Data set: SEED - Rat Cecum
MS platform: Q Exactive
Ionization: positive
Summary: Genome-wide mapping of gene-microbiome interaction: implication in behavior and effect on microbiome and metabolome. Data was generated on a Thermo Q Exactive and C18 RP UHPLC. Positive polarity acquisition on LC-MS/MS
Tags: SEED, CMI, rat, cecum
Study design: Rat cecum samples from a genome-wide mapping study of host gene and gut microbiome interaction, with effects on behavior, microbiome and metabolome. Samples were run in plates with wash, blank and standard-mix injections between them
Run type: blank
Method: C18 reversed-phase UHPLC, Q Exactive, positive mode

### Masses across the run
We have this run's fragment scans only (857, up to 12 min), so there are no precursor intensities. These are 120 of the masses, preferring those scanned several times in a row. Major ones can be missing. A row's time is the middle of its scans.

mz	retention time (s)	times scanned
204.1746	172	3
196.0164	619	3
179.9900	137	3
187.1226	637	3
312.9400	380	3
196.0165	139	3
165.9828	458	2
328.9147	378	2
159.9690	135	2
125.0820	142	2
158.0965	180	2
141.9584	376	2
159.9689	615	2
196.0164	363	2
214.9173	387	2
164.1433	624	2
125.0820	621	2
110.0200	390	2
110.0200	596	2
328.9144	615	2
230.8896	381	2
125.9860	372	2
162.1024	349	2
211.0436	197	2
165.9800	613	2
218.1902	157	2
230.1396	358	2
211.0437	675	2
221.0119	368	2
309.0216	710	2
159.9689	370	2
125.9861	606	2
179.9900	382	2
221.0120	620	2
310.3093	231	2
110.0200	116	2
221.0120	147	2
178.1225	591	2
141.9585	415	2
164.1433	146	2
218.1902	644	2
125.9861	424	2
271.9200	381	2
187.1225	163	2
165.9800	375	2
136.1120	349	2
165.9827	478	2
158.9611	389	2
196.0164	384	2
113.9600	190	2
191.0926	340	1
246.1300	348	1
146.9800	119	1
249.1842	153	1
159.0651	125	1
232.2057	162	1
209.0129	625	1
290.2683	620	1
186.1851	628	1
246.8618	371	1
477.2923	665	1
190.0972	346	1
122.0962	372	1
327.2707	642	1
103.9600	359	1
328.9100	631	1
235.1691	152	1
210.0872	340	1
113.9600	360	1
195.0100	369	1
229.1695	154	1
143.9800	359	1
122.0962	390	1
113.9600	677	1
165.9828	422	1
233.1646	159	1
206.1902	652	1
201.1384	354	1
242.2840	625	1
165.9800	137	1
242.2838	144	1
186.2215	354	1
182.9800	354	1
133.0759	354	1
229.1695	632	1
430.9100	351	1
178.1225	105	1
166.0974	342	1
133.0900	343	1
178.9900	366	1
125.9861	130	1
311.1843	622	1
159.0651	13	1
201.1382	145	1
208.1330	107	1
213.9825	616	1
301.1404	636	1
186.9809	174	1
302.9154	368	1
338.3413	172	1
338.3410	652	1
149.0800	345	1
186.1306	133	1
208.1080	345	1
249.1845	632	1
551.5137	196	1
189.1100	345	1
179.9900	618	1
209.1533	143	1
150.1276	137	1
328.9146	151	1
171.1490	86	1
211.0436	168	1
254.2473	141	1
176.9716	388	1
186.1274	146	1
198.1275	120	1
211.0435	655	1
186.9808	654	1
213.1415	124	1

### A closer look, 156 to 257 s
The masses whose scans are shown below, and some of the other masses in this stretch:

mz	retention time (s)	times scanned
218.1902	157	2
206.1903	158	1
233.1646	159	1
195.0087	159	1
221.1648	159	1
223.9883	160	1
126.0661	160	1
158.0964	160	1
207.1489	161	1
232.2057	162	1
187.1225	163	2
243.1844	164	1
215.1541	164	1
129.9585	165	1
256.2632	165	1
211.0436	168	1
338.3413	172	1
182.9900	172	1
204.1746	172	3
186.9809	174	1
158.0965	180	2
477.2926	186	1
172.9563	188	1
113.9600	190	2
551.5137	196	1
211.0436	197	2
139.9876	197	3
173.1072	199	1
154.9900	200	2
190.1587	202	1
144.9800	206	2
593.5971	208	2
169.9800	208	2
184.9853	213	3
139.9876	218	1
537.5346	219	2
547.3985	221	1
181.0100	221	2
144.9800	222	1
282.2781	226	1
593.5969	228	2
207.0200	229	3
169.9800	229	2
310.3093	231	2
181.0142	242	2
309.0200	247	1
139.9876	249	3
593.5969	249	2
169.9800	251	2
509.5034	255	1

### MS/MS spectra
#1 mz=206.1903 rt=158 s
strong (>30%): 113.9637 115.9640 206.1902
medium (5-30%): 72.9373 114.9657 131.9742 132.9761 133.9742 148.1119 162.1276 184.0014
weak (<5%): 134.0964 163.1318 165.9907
Tentative composition C14H24N+. The call may need more than this one scan. Much of the strong signal is not assigned to this ion.

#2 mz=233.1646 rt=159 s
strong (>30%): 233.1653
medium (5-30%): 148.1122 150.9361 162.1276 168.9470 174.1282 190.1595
Likely formula C14H20N2O ([M+H]+, ion C14H21N2O+).
Peak formulas, by exact mass:
- m/z 148.1122 C10H14N+
- m/z 162.1276 C11H16N+
- m/z 174.1282 C12H16N+
- m/z 190.1595 C13H20N+
- m/z 233.1653 C14H21N2O+ (precursor)

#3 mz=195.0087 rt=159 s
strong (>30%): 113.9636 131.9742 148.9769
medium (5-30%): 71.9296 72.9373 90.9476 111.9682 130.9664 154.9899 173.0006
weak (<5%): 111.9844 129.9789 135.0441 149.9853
Likely inorganic or metal-containing ion.

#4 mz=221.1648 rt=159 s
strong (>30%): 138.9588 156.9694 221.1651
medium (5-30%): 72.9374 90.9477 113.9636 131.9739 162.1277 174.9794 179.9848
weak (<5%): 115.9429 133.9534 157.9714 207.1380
Likely inorganic or metal-containing ion.

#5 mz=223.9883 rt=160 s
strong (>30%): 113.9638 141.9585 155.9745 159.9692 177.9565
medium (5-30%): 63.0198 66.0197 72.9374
Likely inorganic or metal-containing ion.

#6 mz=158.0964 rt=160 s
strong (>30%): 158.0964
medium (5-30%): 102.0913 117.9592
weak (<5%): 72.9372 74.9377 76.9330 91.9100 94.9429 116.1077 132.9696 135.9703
Likely inorganic or metal-containing ion.

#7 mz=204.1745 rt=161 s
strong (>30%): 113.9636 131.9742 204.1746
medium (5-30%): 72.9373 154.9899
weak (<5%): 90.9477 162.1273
Tentative composition C14H22N+. The call may need more than this one scan. Much of the strong signal is not assigned to this ion.

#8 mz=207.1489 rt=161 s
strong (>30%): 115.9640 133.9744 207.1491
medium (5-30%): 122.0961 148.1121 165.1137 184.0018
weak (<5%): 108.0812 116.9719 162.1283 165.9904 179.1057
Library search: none. No formula scored well.

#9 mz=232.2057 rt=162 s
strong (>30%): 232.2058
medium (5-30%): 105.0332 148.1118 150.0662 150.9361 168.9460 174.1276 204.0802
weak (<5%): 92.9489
Tentative composition C16H26N+.

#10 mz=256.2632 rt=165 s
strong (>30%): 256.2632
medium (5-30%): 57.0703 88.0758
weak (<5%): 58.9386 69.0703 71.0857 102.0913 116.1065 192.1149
C16H33NO, [M+H]+: Palmitamide or an isomer (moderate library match). CCCCCCCCCCCCCCCC(N)=O Shorthand FA 16:0 amide. Chain isomers are possible.
Peak formulas, by exact mass:
- m/z 57.0703 C4H9+
- m/z 69.0703 C5H9+
- m/z 71.0857 C5H11+
- m/z 88.0758 C4H10NO+
- m/z 102.0913 C5H12NO+
- m/z 116.1065 C6H14NO+
- m/z 256.2632 C16H34NO+ (precursor)

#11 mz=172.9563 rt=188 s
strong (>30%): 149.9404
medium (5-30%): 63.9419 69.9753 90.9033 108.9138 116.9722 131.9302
Likely inorganic or metal-containing ion.

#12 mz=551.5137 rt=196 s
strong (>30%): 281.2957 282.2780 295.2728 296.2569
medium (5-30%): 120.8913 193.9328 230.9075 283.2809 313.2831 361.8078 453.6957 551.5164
Tentative composition C34H67N2O3+.
Peak formulas, by exact mass:
- m/z 281.2957 C18H37N2+
- m/z 282.2780 C18H36NO+
- m/z 551.5164 C34H67N2O3+ (precursor)

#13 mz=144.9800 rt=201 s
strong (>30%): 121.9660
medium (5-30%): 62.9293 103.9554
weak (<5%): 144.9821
Likely inorganic or metal-containing ion. A better scan would help confirm this.

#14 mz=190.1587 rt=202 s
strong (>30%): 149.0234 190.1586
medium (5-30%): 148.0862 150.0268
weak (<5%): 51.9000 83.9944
Tentative composition C13H20N+. A better scan would help confirm this.

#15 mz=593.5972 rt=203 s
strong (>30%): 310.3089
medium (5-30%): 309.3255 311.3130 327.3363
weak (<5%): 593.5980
[M+H]+ of C38H76N2O2; a weak lead is CCCCCCCCCCCCCCCCCC(=O)NCCNC(=O)CCCCCCCCCCCCCCCCC or something close to it.
Peak formulas, by exact mass:
- m/z 309.3255 C20H41N2+
- m/z 310.3089 C20H40NO+
- m/z 327.3363 C20H43N2O+
- m/z 593.5980 C38H77N2O2+ (precursor)
Chance of each structure for C38H76N2O2 [M+H]+:
- CCCCCCCCCCCCCCCCCC(=O)NCCNC(=O)CCCCCCCCCCCCCCCCC 49%
- not listed 51%

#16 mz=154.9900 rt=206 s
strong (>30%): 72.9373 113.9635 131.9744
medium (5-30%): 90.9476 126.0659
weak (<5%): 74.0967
Likely inorganic or metal-containing ion.

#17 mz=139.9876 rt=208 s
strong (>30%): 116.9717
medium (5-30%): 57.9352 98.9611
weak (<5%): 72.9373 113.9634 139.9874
Likely inorganic or metal-containing ion.

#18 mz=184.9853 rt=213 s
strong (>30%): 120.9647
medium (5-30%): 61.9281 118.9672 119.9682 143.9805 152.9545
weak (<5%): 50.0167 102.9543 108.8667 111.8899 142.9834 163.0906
Likely inorganic or metal-containing ion.

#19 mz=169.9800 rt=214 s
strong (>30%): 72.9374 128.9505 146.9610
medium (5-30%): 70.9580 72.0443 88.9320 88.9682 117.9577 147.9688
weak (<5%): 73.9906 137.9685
Likely inorganic or metal-containing ion.

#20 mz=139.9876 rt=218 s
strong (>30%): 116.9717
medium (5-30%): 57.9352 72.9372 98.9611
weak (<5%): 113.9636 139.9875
Likely inorganic or metal-containing ion.

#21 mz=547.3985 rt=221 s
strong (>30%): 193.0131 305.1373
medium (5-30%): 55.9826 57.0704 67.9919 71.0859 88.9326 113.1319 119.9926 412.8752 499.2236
Likely formula C33H54O6 ([M+H]+, ion C33H55O6+).
Peak formulas, by exact mass:
- m/z 57.0704 C4H9+
- m/z 71.0859 C5H11+
- m/z 113.1319 C8H17+
- m/z 193.0131 C9H5O5+
- m/z 305.1373 C17H21O5+

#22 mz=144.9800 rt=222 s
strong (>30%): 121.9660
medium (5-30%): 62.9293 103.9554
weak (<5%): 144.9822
Likely inorganic or metal-containing ion. A better scan would help confirm this.

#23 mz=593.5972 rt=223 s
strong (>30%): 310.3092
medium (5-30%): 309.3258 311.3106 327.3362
[M+H]+ of C38H76N2O2; a weak lead is CCCCCCCCCCCCCCCCCC(=O)NCCNC(=O)CCCCCCCCCCCCCCCCC or something close to it.
Peak formulas, by exact mass:
- m/z 309.3258 C20H41N2+
- m/z 310.3092 C20H40NO+
- m/z 327.3362 C20H43N2O+
Chance of each structure for C38H76N2O2 [M+H]+:
- CCCCCCCCCCCCCCCCCC(=O)NCCNC(=O)CCCCCCCCCCCCCCCCC 49%
- not listed 51%

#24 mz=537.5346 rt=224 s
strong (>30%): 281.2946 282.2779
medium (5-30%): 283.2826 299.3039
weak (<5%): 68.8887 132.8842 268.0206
[M+H]+ of C34H68N2O2; a weak lead is N-[2-(hexadecanoylamino)ethyl]hexadecanamide, CCCCCCCCCCCCCCCC(=O)NCCNC(=O)CCCCCCCCCCCCCCC or something close to it. A better scan would help confirm this.
Peak formulas, by exact mass:
- m/z 281.2946 C18H37N2+
- m/z 282.2779 C18H36NO+

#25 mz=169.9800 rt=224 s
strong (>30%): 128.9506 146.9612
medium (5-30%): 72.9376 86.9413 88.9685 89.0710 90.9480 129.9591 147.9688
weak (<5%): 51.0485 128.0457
Likely inorganic or metal-containing ion.

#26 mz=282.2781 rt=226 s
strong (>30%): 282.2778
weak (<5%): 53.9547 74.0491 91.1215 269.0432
Tentative composition C18H36NO+.

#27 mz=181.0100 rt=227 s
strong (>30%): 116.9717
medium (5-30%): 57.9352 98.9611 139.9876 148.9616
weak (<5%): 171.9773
Likely inorganic or metal-containing ion.

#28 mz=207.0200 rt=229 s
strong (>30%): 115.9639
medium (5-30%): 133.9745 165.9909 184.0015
Likely inorganic or metal-containing ion. A better scan would help confirm this.

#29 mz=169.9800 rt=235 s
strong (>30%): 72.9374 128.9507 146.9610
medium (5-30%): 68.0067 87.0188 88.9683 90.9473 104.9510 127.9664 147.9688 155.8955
Likely inorganic or metal-containing ion.

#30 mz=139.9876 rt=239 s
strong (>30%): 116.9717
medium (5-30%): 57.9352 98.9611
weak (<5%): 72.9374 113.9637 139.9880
Likely inorganic or metal-containing ion.

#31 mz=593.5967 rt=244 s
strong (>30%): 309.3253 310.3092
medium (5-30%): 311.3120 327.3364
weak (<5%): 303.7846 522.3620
[M+H]+ of C38H76N2O2; a weak lead is CCCCCCCCCCCCCCCCCC(=O)NCCNC(=O)CCCCCCCCCCCCCCCCC or something close to it.
Peak formulas, by exact mass:
- m/z 309.3253 C20H41N2+
- m/z 310.3092 C20H40NO+
- m/z 327.3364 C20H43N2O+
Chance of each structure for C38H76N2O2 [M+H]+:
- CCCCCCCCCCCCCCCCCC(=O)NCCNC(=O)CCCCCCCCCCCCCCCCC 49%
- not listed 51%

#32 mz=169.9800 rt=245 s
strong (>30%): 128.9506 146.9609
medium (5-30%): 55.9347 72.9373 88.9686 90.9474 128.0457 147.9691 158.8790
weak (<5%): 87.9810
Likely inorganic or metal-containing ion.

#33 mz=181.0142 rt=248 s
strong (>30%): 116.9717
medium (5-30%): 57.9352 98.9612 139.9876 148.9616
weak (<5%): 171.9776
Likely inorganic or metal-containing ion.

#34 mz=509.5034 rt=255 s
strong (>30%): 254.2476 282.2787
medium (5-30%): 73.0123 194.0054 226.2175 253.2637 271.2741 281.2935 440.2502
Likely formula C32H64N2O2 ([M+H]+, ion C32H65N2O2+).
Peak formulas, by exact mass:
- m/z 253.2637 C16H33N2+
- m/z 254.2476 C16H32NO+
- m/z 271.2741 C16H35N2O+
- m/z 282.2787 C18H36NO+
Chance of each structure for C32H64N2O2 [M+H]+:
- N-[2-(tetradecanoylamino)ethyl]hexadecanamide, CCCCCCCCCCCCCCCC(=O)NCCNC(=O)CCCCCCCCCCCCC 50%
- not listed 50%

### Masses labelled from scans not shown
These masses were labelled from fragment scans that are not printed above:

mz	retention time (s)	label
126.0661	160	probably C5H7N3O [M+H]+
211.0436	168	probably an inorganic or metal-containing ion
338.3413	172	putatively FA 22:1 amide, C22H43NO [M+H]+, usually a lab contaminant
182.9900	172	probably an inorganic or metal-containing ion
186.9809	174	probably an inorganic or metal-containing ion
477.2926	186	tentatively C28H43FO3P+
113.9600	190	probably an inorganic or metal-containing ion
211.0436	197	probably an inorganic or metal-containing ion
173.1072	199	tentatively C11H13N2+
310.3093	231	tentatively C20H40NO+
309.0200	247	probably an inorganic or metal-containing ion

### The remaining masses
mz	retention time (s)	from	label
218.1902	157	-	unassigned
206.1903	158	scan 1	tentatively C14H24N+ (the spectrum may be mixed)
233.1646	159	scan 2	probably C14H20N2O [M+H]+
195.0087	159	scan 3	probably an inorganic or metal-containing ion
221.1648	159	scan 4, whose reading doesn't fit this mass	unassigned
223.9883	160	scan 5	probably an inorganic or metal-containing ion
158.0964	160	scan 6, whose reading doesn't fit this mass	unassigned
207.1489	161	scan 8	unassigned
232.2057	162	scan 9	tentatively C16H26N+
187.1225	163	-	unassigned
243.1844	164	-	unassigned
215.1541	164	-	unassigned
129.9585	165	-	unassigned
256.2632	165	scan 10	tentatively Palmitamide or an isomer, C16H33NO [M+H]+, usually a lab contaminant
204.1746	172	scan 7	tentatively C14H22N+ (the spectrum may be mixed)
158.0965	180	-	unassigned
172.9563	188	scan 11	probably an inorganic or metal-containing ion
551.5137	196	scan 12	tentatively C34H67N2O3+
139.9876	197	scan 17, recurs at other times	probably an inorganic or metal-containing ion (perhaps background, or a peak's tail)
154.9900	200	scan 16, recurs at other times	probably an inorganic or metal-containing ion (perhaps background, or a peak's tail)
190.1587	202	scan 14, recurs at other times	tentatively C13H20N+ (perhaps background, or a peak's tail)
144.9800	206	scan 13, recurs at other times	probably an inorganic or metal-containing ion (perhaps background, or a peak's tail)
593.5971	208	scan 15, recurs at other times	tentatively CCCCCCCCCCCCCCCCCC(=O)NCCNC(=O)CCCCCCCCCCCCCCCCC or an isomer, C38H76N2O2 [M+H]+, usually a lab contaminant (perhaps background, or a peak's tail)
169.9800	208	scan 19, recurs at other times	probably an inorganic or metal-containing ion (perhaps background, or a peak's tail)
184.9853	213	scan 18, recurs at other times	probably an inorganic or metal-containing ion (perhaps background, or a peak's tail)
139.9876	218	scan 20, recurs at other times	probably an inorganic or metal-containing ion (perhaps background, or a peak's tail)
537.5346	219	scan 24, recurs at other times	tentatively N-[2-(hexadecanoylamino)ethyl]hexadecanamide or an isomer, C34H68N2O2 [M+H]+, usually a lab contaminant (perhaps background, or a peak's tail)
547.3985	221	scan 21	probably C33H54O6 [M+H]+
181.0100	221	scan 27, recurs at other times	probably an inorganic or metal-containing ion (perhaps background, or a peak's tail)
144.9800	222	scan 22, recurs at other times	probably an inorganic or metal-containing ion (perhaps background, or a peak's tail)
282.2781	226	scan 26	tentatively C18H36NO+
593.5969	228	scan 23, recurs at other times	tentatively CCCCCCCCCCCCCCCCCC(=O)NCCNC(=O)CCCCCCCCCCCCCCCCC or an isomer, C38H76N2O2 [M+H]+, usually a lab contaminant (perhaps background, or a peak's tail)
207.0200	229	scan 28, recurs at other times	probably an inorganic or metal-containing ion (perhaps background, or a peak's tail)
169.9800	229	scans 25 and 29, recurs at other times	probably an inorganic or metal-containing ion (perhaps background, or a peak's tail)
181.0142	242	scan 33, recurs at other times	probably an inorganic or metal-containing ion (perhaps background, or a peak's tail)
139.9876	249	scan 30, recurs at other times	probably an inorganic or metal-containing ion (perhaps background, or a peak's tail)
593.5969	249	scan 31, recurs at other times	tentatively CCCCCCCCCCCCCCCCCC(=O)NCCNC(=O)CCCCCCCCCCCCCCCCC or an isomer, C38H76N2O2 [M+H]+, usually a lab contaminant (perhaps background, or a peak's tail)
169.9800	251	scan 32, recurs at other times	probably an inorganic or metal-containing ion (perhaps background, or a peak's tail)
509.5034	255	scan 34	probably C32H64N2O2 [M+H]+